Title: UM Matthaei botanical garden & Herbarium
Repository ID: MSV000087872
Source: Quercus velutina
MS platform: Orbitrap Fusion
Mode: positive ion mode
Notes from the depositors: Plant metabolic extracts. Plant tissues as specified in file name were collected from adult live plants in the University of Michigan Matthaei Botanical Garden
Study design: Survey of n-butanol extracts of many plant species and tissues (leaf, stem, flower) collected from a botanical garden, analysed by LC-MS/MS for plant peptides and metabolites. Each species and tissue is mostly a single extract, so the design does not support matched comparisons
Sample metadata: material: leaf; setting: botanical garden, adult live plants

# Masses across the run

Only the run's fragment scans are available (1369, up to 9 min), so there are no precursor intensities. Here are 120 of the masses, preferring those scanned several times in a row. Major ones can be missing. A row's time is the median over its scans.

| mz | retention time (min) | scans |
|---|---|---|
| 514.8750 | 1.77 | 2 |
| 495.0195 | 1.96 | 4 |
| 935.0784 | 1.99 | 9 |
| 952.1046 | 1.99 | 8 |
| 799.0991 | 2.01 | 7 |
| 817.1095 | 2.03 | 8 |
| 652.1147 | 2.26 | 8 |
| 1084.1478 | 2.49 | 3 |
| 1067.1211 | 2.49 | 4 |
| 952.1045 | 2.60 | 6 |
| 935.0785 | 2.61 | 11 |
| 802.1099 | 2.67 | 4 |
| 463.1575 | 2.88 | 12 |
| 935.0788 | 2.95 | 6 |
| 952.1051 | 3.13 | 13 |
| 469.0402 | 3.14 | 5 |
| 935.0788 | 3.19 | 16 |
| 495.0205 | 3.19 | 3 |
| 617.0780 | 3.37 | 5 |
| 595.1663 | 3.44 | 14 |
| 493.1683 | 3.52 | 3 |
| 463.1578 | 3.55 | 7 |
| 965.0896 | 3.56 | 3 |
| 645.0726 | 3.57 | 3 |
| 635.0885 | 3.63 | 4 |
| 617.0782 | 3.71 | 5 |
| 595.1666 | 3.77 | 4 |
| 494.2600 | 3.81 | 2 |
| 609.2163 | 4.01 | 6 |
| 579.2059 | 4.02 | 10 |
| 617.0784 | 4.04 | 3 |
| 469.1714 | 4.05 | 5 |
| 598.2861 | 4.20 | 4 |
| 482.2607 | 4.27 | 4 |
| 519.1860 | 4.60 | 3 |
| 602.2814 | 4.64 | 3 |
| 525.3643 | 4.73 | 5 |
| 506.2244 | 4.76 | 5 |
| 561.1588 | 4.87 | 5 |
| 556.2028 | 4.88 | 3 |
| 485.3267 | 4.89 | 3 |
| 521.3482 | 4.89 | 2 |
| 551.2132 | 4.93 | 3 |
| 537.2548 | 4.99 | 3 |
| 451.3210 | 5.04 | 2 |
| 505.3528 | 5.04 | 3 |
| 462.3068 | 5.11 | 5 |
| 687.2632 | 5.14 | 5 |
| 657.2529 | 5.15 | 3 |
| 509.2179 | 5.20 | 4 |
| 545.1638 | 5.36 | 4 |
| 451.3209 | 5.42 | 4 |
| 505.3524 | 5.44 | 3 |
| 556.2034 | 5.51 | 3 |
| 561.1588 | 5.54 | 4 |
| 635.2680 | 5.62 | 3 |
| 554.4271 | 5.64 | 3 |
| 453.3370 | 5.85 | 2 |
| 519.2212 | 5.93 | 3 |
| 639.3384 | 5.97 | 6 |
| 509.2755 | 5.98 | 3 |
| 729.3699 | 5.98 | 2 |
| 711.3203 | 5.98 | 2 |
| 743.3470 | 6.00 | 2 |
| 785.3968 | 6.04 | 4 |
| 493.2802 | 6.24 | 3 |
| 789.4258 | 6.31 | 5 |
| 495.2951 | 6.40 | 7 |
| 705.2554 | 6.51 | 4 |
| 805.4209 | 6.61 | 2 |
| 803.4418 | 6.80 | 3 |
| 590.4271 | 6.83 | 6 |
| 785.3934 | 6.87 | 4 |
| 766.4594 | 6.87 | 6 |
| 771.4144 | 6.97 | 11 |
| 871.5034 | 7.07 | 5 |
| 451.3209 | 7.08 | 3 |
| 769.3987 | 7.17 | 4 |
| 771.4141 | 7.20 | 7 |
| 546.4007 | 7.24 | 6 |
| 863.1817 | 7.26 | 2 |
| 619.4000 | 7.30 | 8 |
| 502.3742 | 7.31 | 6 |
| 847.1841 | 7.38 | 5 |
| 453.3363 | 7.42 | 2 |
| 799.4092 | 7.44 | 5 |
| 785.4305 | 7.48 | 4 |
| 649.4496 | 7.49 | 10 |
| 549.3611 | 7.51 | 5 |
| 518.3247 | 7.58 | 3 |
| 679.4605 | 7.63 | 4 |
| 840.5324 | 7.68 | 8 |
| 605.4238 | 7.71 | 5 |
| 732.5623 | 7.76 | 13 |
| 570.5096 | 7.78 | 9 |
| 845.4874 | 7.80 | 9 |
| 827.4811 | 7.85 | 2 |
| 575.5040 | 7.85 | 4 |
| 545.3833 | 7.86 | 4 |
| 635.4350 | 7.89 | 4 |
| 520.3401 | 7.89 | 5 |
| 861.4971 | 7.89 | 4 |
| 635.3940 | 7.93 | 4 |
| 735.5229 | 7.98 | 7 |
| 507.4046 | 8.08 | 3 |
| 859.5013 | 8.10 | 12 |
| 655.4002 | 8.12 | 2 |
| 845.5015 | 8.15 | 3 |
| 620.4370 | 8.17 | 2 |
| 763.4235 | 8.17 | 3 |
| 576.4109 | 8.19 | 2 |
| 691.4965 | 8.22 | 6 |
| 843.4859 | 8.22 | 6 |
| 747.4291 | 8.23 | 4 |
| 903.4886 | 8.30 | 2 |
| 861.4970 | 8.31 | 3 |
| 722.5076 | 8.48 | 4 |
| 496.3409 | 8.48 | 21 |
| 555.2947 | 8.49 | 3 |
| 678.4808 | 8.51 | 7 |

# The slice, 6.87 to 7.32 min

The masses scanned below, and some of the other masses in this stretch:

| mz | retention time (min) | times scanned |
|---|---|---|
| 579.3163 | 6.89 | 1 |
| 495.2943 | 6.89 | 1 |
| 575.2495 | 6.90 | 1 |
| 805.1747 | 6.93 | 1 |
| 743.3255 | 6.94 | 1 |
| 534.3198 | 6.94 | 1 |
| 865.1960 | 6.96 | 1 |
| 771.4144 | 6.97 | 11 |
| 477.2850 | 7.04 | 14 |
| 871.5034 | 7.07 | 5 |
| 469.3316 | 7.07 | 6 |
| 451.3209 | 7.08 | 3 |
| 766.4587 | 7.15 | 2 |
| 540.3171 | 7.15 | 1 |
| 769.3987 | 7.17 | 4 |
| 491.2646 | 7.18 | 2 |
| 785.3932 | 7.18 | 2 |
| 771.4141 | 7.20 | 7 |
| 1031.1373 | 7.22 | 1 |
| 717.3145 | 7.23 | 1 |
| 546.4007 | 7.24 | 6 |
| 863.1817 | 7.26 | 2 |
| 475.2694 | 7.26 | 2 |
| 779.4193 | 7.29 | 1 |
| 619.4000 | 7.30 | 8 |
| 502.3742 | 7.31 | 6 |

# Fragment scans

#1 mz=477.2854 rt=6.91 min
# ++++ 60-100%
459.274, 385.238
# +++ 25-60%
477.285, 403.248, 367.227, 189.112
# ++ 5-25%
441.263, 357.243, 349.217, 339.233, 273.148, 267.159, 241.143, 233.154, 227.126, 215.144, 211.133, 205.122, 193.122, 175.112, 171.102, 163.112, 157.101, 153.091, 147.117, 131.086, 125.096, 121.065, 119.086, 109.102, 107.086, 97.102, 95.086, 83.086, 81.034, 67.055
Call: The ion is C27H41O7+. Confidence 0.99.
Assigned peaks:
- m/z 477.285 precursor
- m/z 459.274 C27H39O6+ (loss of H2O)
- m/z 441.263 C27H37O5+ (loss of 2 H2O)
- m/z 403.248 C24H35O5+ (loss of C3H6O2)
- m/z 385.238 C24H33O4+ (loss of C3H8O3)
- m/z 367.227 C24H31O3+
- m/z 357.243 C23H33O3+
- m/z 349.217 C24H29O2+
- m/z 339.233 C23H31O2+
- m/z 273.148 C17H21O3+
- m/z 267.159 C15H23O4+
- m/z 241.143 C13H21O4+
- m/z 233.154 C15H21O2+
- m/z 215.144 C15H19O+
- m/z 211.133 C12H19O3+
- m/z 205.122 C13H17O2+
- m/z 193.122 C12H17O2+
- m/z 189.112 C9H17O4+
- m/z 175.112 C12H15O+
- m/z 171.102 C9H15O3+
- m/z 163.112 C11H15O+
- m/z 157.101 C12H13+
- m/z 153.091 C9H13O2+
- m/z 147.117 C11H15+
- m/z 131.086 C10H11+
- m/z 125.096 C8H13O+
- m/z 121.065 C8H9O+
- m/z 119.086 C9H11+
- m/z 109.102 C8H13+
- m/z 107.086 C8H11+
- m/z 97.102 C7H13+
- m/z 95.086 C7H11+
- m/z 83.086 C6H11+
- m/z 81.034 C5H5O+
- m/z 67.055 C5H7+

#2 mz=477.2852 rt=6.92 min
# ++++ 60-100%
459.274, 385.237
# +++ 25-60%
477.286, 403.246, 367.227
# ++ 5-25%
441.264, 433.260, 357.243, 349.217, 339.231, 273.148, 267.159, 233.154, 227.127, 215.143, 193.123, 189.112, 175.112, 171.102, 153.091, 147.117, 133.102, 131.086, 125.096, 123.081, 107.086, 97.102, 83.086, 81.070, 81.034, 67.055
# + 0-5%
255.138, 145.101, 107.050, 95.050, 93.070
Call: The ion is C27H41O7+. Confidence 0.99.
Assigned peaks:
- m/z 477.286 precursor
- m/z 459.274 C27H39O6+ (loss of H2O)
- m/z 441.264 C27H37O5+ (loss of 2 H2O)
- m/z 433.260 C25H37O6+ (loss of C2H4O)
- m/z 385.237 C24H33O4+ (loss of C3H8O3)
- m/z 367.227 C24H31O3+
- m/z 357.243 C23H33O3+
- m/z 349.217 C24H29O2+
- m/z 339.231 C23H31O2+
- m/z 273.148 C17H21O3+
- m/z 267.159 C15H23O4+
- m/z 255.138 C17H19O2+
- m/z 233.154 C15H21O2+
- m/z 227.127 C12H19O4+
- m/z 215.143 C15H19O+
- m/z 193.123 C12H17O2+
- m/z 189.112 C9H17O4+
- m/z 175.112 C12H15O+
- m/z 171.102 C9H15O3+
- m/z 153.091 C9H13O2+
- m/z 147.117 C11H15+
- m/z 145.101 C11H13+
- m/z 133.102 C10H13+
- m/z 131.086 C10H11+
- m/z 125.096 C8H13O+
- m/z 123.081 C8H11O+
- m/z 107.086 C8H11+
- m/z 107.050 C7H7O+
- m/z 97.102 C7H13+
- m/z 95.050 C6H7O+
- m/z 93.070 C7H9+
- m/z 83.086 C6H11+
- m/z 81.070 C6H9+
- m/z 81.034 C5H5O+
- m/z 67.055 C5H7+

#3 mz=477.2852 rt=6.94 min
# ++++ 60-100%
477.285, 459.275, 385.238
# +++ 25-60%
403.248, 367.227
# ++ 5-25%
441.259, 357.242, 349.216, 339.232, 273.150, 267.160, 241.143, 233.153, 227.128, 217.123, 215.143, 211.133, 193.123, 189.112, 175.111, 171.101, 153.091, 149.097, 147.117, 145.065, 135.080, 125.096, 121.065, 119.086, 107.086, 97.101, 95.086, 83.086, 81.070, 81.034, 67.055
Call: The ion is C27H41O7+. Confidence 0.99.
Assigned peaks:
- m/z 477.285 precursor
- m/z 459.275 C27H39O6+ (loss of H2O)
- m/z 403.248 C24H35O5+ (loss of C3H6O2)
- m/z 385.238 C24H33O4+ (loss of C3H8O3)
- m/z 367.227 C24H31O3+
- m/z 357.242 C23H33O3+
- m/z 349.216 C24H29O2+
- m/z 339.232 C23H31O2+
- m/z 273.150 C17H21O3+
- m/z 267.160 C15H23O4+
- m/z 241.143 C13H21O4+
- m/z 233.153 C15H21O2+
- m/z 227.128 C12H19O4+
- m/z 217.123 C14H17O2+
- m/z 215.143 C15H19O+
- m/z 211.133 C12H19O3+
- m/z 193.123 C12H17O2+
- m/z 189.112 C9H17O4+
- m/z 175.111 C12H15O+
- m/z 171.101 C9H15O3+
- m/z 153.091 C9H13O2+
- m/z 149.097 C10H13O+
- m/z 147.117 C11H15+
- m/z 145.065 C10H9O+
- m/z 135.080 C9H11O+
- m/z 125.096 C8H13O+
- m/z 121.065 C8H9O+
- m/z 119.086 C9H11+
- m/z 107.086 C8H11+
- m/z 97.101 C7H13+
- m/z 95.086 C7H11+
- m/z 83.086 C6H11+
- m/z 81.070 C6H9+
- m/z 81.034 C5H5O+
- m/z 67.055 C5H7+

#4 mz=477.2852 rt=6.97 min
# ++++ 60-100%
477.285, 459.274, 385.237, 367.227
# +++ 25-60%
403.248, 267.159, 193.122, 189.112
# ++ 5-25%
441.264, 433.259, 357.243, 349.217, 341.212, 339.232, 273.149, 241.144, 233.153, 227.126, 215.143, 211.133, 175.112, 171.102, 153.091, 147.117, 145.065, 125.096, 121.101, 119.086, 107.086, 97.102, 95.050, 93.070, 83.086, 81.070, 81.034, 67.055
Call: The ion is C27H41O7+. Confidence 0.99.
Assigned peaks:
- m/z 477.285 precursor
- m/z 459.274 C27H39O6+ (loss of H2O)
- m/z 441.264 C27H37O5+ (loss of 2 H2O)
- m/z 433.259 C25H37O6+ (loss of C2H4O)
- m/z 403.248 C24H35O5+ (loss of C3H6O2)
- m/z 385.237 C24H33O4+ (loss of C3H8O3)
- m/z 367.227 C24H31O3+
- m/z 357.243 C23H33O3+
- m/z 349.217 C24H29O2+
- m/z 341.212 C22H29O3+
- m/z 339.232 C23H31O2+
- m/z 273.149 C17H21O3+
- m/z 267.159 C15H23O4+
- m/z 241.144 C13H21O4+
- m/z 233.153 C15H21O2+
- m/z 215.143 C15H19O+
- m/z 211.133 C12H19O3+
- m/z 193.122 C12H17O2+
- m/z 189.112 C9H17O4+
- m/z 175.112 C12H15O+
- m/z 171.102 C9H15O3+
- m/z 153.091 C9H13O2+
- m/z 147.117 C11H15+
- m/z 145.065 C10H9O+
- m/z 125.096 C8H13O+
- m/z 121.101 C9H13+
- m/z 119.086 C9H11+
- m/z 107.086 C8H11+
- m/z 97.102 C7H13+
- m/z 95.050 C6H7O+
- m/z 93.070 C7H9+
- m/z 83.086 C6H11+
- m/z 81.070 C6H9+
- m/z 81.034 C5H5O+
- m/z 67.055 C5H7+

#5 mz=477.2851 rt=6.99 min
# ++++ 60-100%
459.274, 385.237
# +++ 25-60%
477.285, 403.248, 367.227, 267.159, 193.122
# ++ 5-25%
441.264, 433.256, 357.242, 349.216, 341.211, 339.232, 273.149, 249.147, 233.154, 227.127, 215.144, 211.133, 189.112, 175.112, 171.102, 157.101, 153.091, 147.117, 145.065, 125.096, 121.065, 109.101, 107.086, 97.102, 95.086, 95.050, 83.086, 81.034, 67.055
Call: The ion is C27H41O7+. Confidence 0.99.
Assigned peaks:
- m/z 477.285 precursor
- m/z 459.274 C27H39O6+ (loss of H2O)
- m/z 441.264 C27H37O5+ (loss of 2 H2O)
- m/z 403.248 C24H35O5+ (loss of C3H6O2)
- m/z 385.237 C24H33O4+ (loss of C3H8O3)
- m/z 367.227 C24H31O3+
- m/z 357.242 C23H33O3+
- m/z 349.216 C24H29O2+
- m/z 341.211 C22H29O3+
- m/z 339.232 C23H31O2+
- m/z 273.149 C17H21O3+
- m/z 267.159 C15H23O4+
- m/z 233.154 C15H21O2+
- m/z 215.144 C15H19O+
- m/z 211.133 C12H19O3+
- m/z 193.122 C12H17O2+
- m/z 189.112 C9H17O4+
- m/z 175.112 C12H15O+
- m/z 171.102 C9H15O3+
- m/z 157.101 C12H13+
- m/z 153.091 C9H13O2+
- m/z 147.117 C11H15+
- m/z 145.065 C10H9O+
- m/z 125.096 C8H13O+
- m/z 121.065 C8H9O+
- m/z 109.101 C8H13+
- m/z 107.086 C8H11+
- m/z 97.102 C7H13+
- m/z 95.086 C7H11+
- m/z 95.050 C6H7O+
- m/z 83.086 C6H11+
- m/z 81.034 C5H5O+
- m/z 67.055 C5H7+

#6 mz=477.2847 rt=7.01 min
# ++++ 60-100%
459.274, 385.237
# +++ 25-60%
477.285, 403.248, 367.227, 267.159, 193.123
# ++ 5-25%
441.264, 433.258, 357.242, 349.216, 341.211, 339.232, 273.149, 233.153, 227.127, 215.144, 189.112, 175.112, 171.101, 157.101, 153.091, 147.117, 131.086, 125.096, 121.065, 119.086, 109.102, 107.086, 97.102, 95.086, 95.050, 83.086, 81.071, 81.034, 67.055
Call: The ion is C27H41O7+. Confidence 0.99.
Assigned peaks:
- m/z 477.285 precursor
- m/z 459.274 C27H39O6+ (loss of H2O)
- m/z 441.264 C27H37O5+ (loss of 2 H2O)
- m/z 433.258 C25H37O6+ (loss of C2H4O)
- m/z 403.248 C24H35O5+ (loss of C3H6O2)
- m/z 385.237 C24H33O4+ (loss of C3H8O3)
- m/z 367.227 C24H31O3+
- m/z 357.242 C23H33O3+
- m/z 349.216 C24H29O2+
- m/z 341.211 C22H29O3+
- m/z 339.232 C23H31O2+
- m/z 273.149 C17H21O3+
- m/z 267.159 C15H23O4+
- m/z 233.153 C15H21O2+
- m/z 215.144 C15H19O+
- m/z 193.123 C12H17O2+
- m/z 189.112 C9H17O4+
- m/z 175.112 C12H15O+
- m/z 171.101 C9H15O3+
- m/z 157.101 C12H13+
- m/z 153.091 C9H13O2+
- m/z 147.117 C11H15+
- m/z 131.086 C10H11+
- m/z 125.096 C8H13O+
- m/z 121.065 C8H9O+
- m/z 119.086 C9H11+
- m/z 109.102 C8H13+
- m/z 107.086 C8H11+
- m/z 97.102 C7H13+
- m/z 95.086 C7H11+
- m/z 95.050 C6H7O+
- m/z 83.086 C6H11+
- m/z 81.071 C6H9+
- m/z 81.034 C5H5O+
- m/z 67.055 C5H7+

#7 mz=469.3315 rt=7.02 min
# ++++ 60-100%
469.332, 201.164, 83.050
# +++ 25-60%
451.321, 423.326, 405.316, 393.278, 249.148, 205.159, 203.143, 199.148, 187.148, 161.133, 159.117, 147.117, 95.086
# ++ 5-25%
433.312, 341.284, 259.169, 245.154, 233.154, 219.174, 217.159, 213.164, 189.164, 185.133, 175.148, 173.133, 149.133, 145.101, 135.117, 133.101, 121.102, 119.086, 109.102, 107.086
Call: The ion is C30H45O4+. Confidence 1.00. Class: Prenol lipids.
Assigned peaks:
- m/z 469.332 precursor
- m/z 451.321 C30H43O3+ (loss of H2O)
- m/z 433.312 C30H41O2+ (loss of 2 H2O)
- m/z 423.326 C29H43O2+ (loss of CH2O2)
- m/z 405.316 C29H41O+ (loss of CH2O2 + H2O)
- m/z 393.278 C27H37O2+ (loss of C3H8O2)
- m/z 341.284 C24H37O+
- m/z 259.169 C17H23O2+
- m/z 249.148 C15H21O3+
- m/z 245.154 C16H21O2+
- m/z 233.154 C15H21O2+
- m/z 219.174 C15H23O+
- m/z 217.159 C15H21O+
- m/z 213.164 C16H21+
- m/z 205.159 C14H21O+
- m/z 203.143 C14H19O+
- m/z 201.164 C15H21+
- m/z 199.148 C15H19+
- m/z 189.164 C14H21+
- m/z 187.148 C14H19+
- m/z 185.133 C14H17+
- m/z 175.148 C13H19+
- m/z 173.133 C13H17+
- m/z 161.133 C12H17+
- m/z 159.117 C12H15+
- m/z 149.133 C11H17+
- m/z 147.117 C11H15+
- m/z 145.101 C11H13+
- m/z 135.117 C10H15+
- m/z 133.101 C10H13+
- m/z 121.102 C9H13+
- m/z 119.086 C9H11+
- m/z 109.102 C8H13+
- m/z 107.086 C8H11+
- m/z 95.086 C7H11+
- m/z 83.050 C5H7O+

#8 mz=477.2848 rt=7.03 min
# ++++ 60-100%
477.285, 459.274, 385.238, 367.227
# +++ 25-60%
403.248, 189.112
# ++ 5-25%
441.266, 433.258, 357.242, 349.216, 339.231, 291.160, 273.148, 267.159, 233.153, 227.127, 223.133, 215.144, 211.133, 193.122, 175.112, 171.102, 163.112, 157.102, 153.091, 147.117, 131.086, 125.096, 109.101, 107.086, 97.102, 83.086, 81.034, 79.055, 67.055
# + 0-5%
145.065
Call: The ion is C27H41O7+. Confidence 0.99.
Assigned peaks:
- m/z 477.285 precursor
- m/z 459.274 C27H39O6+ (loss of H2O)
- m/z 441.266 C27H37O5+ (loss of 2 H2O)
- m/z 433.258 C25H37O6+ (loss of C2H4O)
- m/z 403.248 C24H35O5+ (loss of C3H6O2)
- m/z 385.238 C24H33O4+ (loss of C3H8O3)
- m/z 367.227 C24H31O3+
- m/z 357.242 C23H33O3+
- m/z 349.216 C24H29O2+
- m/z 339.231 C23H31O2+
- m/z 291.160 C17H23O4+
- m/z 273.148 C17H21O3+
- m/z 267.159 C15H23O4+
- m/z 233.153 C15H21O2+
- m/z 227.127 C12H19O4+
- m/z 223.133 C13H19O3+
- m/z 215.144 C15H19O+
- m/z 211.133 C12H19O3+
- m/z 193.122 C12H17O2+
- m/z 189.112 C9H17O4+
- m/z 175.112 C12H15O+
- m/z 171.102 C9H15O3+
- m/z 163.112 C11H15O+
- m/z 157.102 C12H13+
- m/z 153.091 C9H13O2+
- m/z 147.117 C11H15+
- m/z 145.065 C10H9O+
- m/z 131.086 C10H11+
- m/z 125.096 C8H13O+
- m/z 109.101 C8H13+
- m/z 107.086 C8H11+
- m/z 97.102 C7H13+
- m/z 83.086 C6H11+
- m/z 81.034 C5H5O+
- m/z 79.055 C6H7+
- m/z 67.055 C5H7+

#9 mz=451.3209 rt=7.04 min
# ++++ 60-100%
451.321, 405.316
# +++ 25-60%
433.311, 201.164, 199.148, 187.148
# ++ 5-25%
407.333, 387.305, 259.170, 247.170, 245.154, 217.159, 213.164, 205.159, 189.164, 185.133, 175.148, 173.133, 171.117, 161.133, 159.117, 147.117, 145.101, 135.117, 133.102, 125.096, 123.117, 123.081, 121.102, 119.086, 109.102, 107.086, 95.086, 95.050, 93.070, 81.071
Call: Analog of Betulonic acid (C=C(C)C1CCC2(C(=O)O)CCC3(C)C(CCC4C5(C)CCC(=O)C(C)(C)C5CCC43C)C12); mass difference -4.0313, -H4. Formula C30H42O3, [M+H]+. Treat the relationship as a lead only.
Assigned peaks:
- m/z 451.321 precursor
- m/z 433.311 C30H41O2+ (loss of H2O)
- m/z 405.316 C29H41O+ (loss of CH2O2)
- m/z 387.305 C29H39+ (loss of CH2O2 + H2O)
- m/z 259.170 C17H23O2+
- m/z 213.164 C16H21+
- m/z 201.164 C15H21+
- m/z 199.148 C15H19+
- m/z 189.164 C14H21+
- m/z 187.148 C14H19+
- m/z 185.133 C14H17+
- m/z 175.148 C13H19+
- m/z 173.133 C13H17+
- m/z 171.117 C13H15+
- m/z 161.133 C12H17+
- m/z 159.117 C12H15+
- m/z 147.117 C11H15+
- m/z 145.101 C11H13+
- m/z 135.117 C10H15+
- m/z 133.102 C10H13+
- m/z 123.117 C9H15+
- m/z 121.102 C9H13+
- m/z 119.086 C9H11+
- m/z 109.102 C8H13+
- m/z 107.086 C8H11+
- m/z 95.086 C7H11+
- m/z 93.070 C7H9+
- m/z 81.071 C6H9+

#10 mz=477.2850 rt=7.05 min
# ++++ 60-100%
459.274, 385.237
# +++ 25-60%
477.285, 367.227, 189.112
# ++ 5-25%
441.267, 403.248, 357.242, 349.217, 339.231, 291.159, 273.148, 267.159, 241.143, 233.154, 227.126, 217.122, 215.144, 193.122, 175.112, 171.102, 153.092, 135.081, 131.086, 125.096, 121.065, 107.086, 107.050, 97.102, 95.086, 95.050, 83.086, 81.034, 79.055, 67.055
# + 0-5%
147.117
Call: The ion is C27H41O7+. Confidence 0.99.
Assigned peaks:
- m/z 477.285 precursor
- m/z 459.274 C27H39O6+ (loss of H2O)
- m/z 441.267 C27H37O5+ (loss of 2 H2O)
- m/z 403.248 C24H35O5+ (loss of C3H6O2)
- m/z 385.237 C24H33O4+ (loss of C3H8O3)
- m/z 367.227 C24H31O3+
- m/z 357.242 C23H33O3+
- m/z 349.217 C24H29O2+
- m/z 291.159 C17H23O4+
- m/z 273.148 C17H21O3+
- m/z 267.159 C15H23O4+
- m/z 241.143 C13H21O4+
- m/z 233.154 C15H21O2+
- m/z 217.122 C14H17O2+
- m/z 215.144 C15H19O+
- m/z 193.122 C12H17O2+
- m/z 189.112 C9H17O4+
- m/z 175.112 C12H15O+
- m/z 171.102 C9H15O3+
- m/z 153.092 C9H13O2+
- m/z 147.117 C11H15+
- m/z 135.081 C9H11O+
- m/z 131.086 C10H11+
- m/z 125.096 C8H13O+
- m/z 121.065 C8H9O+
- m/z 107.086 C8H11+
- m/z 107.050 C7H7O+
- m/z 97.102 C7H13+
- m/z 95.086 C7H11+
- m/z 95.050 C6H7O+
- m/z 83.086 C6H11+
- m/z 81.034 C5H5O+
- m/z 79.055 C6H7+
- m/z 67.055 C5H7+

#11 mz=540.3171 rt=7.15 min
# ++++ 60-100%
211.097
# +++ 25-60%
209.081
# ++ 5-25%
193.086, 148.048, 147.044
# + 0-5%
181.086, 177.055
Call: Ranked ion formulas (unconfirmed): C28H46NO9+ 0.84. Under C28H46NO9+: assigned product ions: 211.097 C11H15O4+, 209.081 C11H13O4+, 193.086 C11H13O3+, 181.086 C10H13O3+, 147.044 C9H7O2+. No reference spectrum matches.

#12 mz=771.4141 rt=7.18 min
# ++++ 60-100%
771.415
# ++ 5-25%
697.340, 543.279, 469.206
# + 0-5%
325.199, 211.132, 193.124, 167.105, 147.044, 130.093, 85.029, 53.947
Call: Ion C37H64NaO15+, likely [M+Na]+ of C37H64O15; structure open. Confidence 0.77.
Assigned peaks:
- m/z 771.415 precursor
- m/z 697.340 C33H54NaO14+ (loss of C4H10O)
- m/z 325.199 C16H30NaO5+
- m/z 211.132 C10H20NaO3+
- m/z 167.105 C8H16NaO2+
- m/z 147.044 C9H7O2+
- m/z 85.029 C4H5O2+

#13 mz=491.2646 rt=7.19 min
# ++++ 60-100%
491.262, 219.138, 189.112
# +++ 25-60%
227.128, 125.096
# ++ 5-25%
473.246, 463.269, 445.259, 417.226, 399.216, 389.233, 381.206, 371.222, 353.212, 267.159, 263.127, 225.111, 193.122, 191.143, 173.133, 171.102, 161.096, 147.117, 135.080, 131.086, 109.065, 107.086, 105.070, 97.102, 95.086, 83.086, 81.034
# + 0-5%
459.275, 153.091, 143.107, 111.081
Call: Tentative composition C27H39O8+. Confidence 0.77.
Assigned peaks:
- m/z 491.262 precursor
- m/z 463.269 C26H39O7+ (loss of CO)
- m/z 445.259 C26H37O6+ (loss of CH2O2)
- m/z 399.216 C24H31O5+ (loss of C3H8O3)
- m/z 389.233 C23H33O5+
- m/z 381.206 C24H29O4+
- m/z 371.222 C23H31O4+
- m/z 353.212 C23H29O3+
- m/z 267.159 C15H23O4+
- m/z 263.127 C15H19O4+
- m/z 227.128 C12H19O4+
- m/z 225.111 C12H17O4+
- m/z 219.138 C14H19O2+
- m/z 193.122 C12H17O2+
- m/z 191.143 C13H19O+
- m/z 189.112 C9H17O4+
- m/z 173.133 C13H17+
- m/z 171.102 C9H15O3+
- m/z 161.096 C11H13O+
- m/z 153.091 C9H13O2+
- m/z 147.117 C11H15+
- m/z 143.107 C8H15O2+
- m/z 135.080 C9H11O+
- m/z 131.086 C10H11+
- m/z 125.096 C8H13O+
- m/z 111.081 C7H11O+
- m/z 109.065 C7H9O+
- m/z 107.086 C8H11+
- m/z 105.070 C8H9+
- m/z 97.102 C7H13+
- m/z 95.086 C7H11+
- m/z 83.086 C6H11+
- m/z 81.034 C5H5O+

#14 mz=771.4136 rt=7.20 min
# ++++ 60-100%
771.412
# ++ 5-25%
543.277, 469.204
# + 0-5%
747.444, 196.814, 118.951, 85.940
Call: Ion C37H64NaO15+, likely [M+Na]+ of C37H64O15; structure open. A better scan would help confirm this. Confidence 0.72.
Assigned peaks:
- m/z 771.412 precursor
- m/z 543.277 C25H44NaO11+
- m/z 469.204 C21H34NaO10+

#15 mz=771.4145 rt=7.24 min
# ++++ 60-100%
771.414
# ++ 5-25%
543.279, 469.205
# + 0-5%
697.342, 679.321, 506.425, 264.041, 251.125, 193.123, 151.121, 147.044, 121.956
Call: Ion C37H64NaO15+, likely [M+Na]+ of C37H64O15; structure open. Confidence 0.75.
Assigned peaks:
- m/z 771.414 precursor
- m/z 697.342 C33H54NaO14+ (loss of C4H10O)
- m/z 469.205 C21H34NaO10+
- m/z 251.125 C12H20NaO4+
- m/z 193.123 C12H17O2+
- m/z 147.044 C9H7O2+

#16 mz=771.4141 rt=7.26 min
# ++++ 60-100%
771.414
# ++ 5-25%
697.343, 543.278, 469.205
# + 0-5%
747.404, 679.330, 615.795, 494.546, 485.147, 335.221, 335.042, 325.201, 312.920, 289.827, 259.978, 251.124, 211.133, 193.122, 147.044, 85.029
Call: Ion C37H64NaO15+, likely [M+Na]+ of C37H64O15; structure open. Confidence 0.75.
Assigned peaks:
- m/z 771.414 precursor
- m/z 697.343 C33H54NaO14+ (loss of C4H10O)
- m/z 485.147 C16H30NaO15+
- m/z 469.205 C21H34NaO10+
- m/z 335.042 C15H11O9+
- m/z 211.133 C12H19O3+
- m/z 193.122 C12H17O2+
- m/z 147.044 C9H7O2+
- m/z 85.029 C4H5O2+

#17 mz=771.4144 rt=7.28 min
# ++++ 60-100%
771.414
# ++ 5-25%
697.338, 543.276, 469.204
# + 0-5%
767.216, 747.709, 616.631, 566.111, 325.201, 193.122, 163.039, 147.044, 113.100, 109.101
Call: Ion C37H64NaO15+, likely [M+Na]+ of C37H64O15; structure open. Confidence 0.75.
Assigned peaks:
- m/z 771.414 precursor
- m/z 543.276 C25H44NaO11+
- m/z 469.204 C21H34NaO10+
- m/z 325.201 C18H29O5+
- m/z 193.122 C12H17O2+
- m/z 163.039 C9H7O3+
- m/z 147.044 C9H7O2+
- m/z 109.101 C8H13+

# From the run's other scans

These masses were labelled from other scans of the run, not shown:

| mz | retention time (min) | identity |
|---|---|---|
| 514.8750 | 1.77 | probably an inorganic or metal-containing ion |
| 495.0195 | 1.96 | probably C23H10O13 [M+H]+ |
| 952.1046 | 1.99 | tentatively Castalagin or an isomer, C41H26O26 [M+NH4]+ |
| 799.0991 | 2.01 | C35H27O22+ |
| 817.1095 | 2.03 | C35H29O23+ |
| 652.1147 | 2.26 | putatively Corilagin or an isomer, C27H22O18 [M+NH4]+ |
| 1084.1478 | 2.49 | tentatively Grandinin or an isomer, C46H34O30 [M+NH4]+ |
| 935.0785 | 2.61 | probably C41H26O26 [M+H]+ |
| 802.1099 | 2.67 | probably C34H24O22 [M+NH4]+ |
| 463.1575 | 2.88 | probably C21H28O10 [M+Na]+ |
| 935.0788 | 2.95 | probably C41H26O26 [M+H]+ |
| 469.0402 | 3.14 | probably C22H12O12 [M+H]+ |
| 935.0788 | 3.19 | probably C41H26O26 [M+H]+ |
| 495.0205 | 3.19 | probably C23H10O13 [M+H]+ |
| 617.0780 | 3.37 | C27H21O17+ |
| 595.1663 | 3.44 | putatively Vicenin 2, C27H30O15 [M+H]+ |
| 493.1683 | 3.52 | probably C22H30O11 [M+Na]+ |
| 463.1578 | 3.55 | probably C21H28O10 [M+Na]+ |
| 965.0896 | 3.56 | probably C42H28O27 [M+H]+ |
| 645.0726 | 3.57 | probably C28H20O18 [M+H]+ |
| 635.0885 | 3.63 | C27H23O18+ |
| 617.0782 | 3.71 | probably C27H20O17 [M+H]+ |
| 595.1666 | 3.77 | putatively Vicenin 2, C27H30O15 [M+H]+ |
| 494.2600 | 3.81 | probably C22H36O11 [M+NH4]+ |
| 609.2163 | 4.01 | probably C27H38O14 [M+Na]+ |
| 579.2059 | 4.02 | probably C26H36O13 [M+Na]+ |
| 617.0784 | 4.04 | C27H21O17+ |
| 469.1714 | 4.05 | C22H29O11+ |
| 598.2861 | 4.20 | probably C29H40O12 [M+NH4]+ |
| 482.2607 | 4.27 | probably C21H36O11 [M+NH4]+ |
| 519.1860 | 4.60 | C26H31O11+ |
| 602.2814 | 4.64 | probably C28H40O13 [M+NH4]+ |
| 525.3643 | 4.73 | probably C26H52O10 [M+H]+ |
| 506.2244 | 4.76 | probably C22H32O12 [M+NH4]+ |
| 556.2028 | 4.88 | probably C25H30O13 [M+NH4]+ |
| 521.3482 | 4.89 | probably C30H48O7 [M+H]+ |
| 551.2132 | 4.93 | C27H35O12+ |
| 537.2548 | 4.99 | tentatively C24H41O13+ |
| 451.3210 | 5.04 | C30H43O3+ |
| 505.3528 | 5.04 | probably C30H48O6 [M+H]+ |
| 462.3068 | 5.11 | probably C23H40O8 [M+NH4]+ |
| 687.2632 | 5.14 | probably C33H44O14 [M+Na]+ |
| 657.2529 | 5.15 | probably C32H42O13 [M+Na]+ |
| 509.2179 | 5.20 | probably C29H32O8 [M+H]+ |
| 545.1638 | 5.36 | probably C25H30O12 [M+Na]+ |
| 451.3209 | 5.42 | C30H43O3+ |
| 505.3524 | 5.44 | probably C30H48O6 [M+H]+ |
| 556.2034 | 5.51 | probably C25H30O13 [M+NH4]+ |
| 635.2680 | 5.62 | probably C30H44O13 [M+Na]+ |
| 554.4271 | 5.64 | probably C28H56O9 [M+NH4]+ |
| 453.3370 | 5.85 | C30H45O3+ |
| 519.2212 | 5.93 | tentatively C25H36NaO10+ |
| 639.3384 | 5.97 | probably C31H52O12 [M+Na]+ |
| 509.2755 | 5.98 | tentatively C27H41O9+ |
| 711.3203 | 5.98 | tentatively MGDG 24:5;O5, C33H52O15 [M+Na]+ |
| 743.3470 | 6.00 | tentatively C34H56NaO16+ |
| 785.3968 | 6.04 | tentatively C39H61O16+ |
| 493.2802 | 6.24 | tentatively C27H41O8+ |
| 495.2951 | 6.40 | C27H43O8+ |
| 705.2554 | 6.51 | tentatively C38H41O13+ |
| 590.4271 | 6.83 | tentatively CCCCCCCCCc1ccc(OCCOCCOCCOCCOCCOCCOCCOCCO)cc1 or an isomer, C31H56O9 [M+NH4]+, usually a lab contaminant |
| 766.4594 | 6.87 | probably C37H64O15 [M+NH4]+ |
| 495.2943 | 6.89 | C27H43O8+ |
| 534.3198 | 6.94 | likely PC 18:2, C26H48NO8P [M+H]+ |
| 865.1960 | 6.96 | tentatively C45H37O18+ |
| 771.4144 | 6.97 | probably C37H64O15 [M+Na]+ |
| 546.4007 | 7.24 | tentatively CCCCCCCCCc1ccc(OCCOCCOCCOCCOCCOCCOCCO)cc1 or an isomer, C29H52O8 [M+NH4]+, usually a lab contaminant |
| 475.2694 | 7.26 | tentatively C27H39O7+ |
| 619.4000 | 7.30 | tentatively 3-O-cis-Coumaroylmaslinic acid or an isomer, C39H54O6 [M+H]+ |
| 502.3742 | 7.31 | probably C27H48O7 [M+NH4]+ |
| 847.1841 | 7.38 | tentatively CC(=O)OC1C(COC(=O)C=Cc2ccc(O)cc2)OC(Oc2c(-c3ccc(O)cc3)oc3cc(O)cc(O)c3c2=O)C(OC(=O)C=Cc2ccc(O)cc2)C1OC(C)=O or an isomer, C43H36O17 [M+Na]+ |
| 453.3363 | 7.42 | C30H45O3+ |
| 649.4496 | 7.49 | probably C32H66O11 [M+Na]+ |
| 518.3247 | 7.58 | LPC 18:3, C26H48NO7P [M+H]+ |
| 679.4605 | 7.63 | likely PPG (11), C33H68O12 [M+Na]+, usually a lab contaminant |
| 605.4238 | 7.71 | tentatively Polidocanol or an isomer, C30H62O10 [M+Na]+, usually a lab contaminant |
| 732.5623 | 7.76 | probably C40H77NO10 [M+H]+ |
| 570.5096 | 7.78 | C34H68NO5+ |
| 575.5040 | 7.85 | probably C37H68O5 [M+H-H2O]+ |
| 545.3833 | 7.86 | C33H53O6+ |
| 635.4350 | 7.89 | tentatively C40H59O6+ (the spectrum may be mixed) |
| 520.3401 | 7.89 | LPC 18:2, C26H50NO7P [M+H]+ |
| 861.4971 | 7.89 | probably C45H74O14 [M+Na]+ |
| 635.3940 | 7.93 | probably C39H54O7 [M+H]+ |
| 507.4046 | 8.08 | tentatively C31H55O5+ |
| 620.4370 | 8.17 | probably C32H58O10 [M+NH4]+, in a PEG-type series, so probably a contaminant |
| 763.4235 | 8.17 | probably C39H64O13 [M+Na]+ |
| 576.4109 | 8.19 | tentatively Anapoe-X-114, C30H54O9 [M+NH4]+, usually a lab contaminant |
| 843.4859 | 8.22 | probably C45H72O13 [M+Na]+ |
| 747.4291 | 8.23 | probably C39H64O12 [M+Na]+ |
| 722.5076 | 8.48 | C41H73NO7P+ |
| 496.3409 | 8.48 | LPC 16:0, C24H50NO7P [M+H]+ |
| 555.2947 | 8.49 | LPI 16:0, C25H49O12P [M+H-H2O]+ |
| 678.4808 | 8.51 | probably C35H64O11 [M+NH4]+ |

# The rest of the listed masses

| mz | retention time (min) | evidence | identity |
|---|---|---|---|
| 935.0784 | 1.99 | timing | probably [M+H]+ of the molecule that gives 952.1046 (tentatively Castalagin or an isomer) |
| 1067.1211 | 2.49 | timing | probably [M+H]+ of the molecule that gives 1084.1478 (tentatively Grandinin or an isomer) |
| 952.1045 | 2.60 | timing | probably [M+NH4]+ of the molecule that gives 935.0785 (C41H26O26) |
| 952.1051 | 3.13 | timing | probably [M+NH4]+ of the molecule that gives 935.0788 (C41H26O26) |
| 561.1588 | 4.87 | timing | probably [M+Na]+ of the molecule that gives 556.2028 (C25H30O13) |
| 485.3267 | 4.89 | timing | probably [M+H-2H2O]+ of the molecule that gives 521.3482 (C30H48O7) |
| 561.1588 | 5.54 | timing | probably [M+Na]+ of the molecule that gives 556.2034 (C25H30O13) |
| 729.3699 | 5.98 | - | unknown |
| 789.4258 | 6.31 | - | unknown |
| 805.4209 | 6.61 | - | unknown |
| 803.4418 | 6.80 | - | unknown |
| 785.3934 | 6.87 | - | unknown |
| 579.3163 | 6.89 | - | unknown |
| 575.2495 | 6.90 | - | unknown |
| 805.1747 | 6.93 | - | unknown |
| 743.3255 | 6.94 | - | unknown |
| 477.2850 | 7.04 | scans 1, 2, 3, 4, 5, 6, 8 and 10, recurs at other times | C27H41O7+ (perhaps background, or a peak's tail) |
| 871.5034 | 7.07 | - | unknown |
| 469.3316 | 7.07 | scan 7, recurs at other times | C30H45O4+ (perhaps background, or a peak's tail) |
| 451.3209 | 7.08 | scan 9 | probably C30H42O3 [M+H]+ |
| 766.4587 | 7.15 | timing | probably [M+NH4]+ of the molecule that gives 771.4141 (C37H64O15) |
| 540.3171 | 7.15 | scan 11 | unknown |
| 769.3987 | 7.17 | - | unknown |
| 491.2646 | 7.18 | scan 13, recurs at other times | tentatively C27H39O8+ (perhaps background, or a peak's tail) |
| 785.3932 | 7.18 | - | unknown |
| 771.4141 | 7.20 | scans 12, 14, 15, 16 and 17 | probably C37H64O15 [M+Na]+ |
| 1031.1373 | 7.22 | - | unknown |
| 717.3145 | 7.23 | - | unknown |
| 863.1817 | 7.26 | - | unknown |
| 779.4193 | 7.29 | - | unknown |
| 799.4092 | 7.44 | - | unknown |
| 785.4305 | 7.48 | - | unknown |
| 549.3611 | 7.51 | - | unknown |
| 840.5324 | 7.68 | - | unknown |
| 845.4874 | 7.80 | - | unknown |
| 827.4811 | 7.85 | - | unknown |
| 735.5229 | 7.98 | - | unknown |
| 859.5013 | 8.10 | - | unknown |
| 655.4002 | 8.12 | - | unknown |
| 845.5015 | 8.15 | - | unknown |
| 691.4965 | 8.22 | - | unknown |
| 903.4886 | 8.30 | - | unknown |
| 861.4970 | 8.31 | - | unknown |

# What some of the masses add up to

- At 1.99 min, 2 masses probably come from one molecule, tentatively Castalagin or an isomer (C41H26O26): 952.1046 [M+NH4]+ and 935.0784 [M+H]+.
- At 2.49 min, 2 masses probably come from one molecule, tentatively Grandinin or an isomer (C46H34O30): 1084.1478 [M+NH4]+ and 1067.1211 [M+H]+.
- At 2.61 min, 2 masses probably come from one molecule, C41H26O26: 935.0785 [M+H]+ and 952.1045 [M+NH4]+.
- At 3.19 min, 2 masses probably come from one molecule, C41H26O26: 935.0788 [M+H]+ and 952.1051 [M+NH4]+.
- At 4.88 min, 2 masses probably come from one molecule, C25H30O13: 556.2028 [M+NH4]+ and 561.1588 [M+Na]+.
- At 4.89 min, 2 masses probably come from one molecule, C30H48O7: 521.3482 [M+H]+ and 485.3267 [M+H-2H2O]+.
- At 5.51 min, 2 masses probably come from one molecule, C25H30O13: 556.2034 [M+NH4]+ and 561.1588 [M+Na]+.
- At 7.20 min, 2 masses probably come from one molecule, C37H64O15: 771.4141 [M+Na]+ and 766.4587 [M+NH4]+.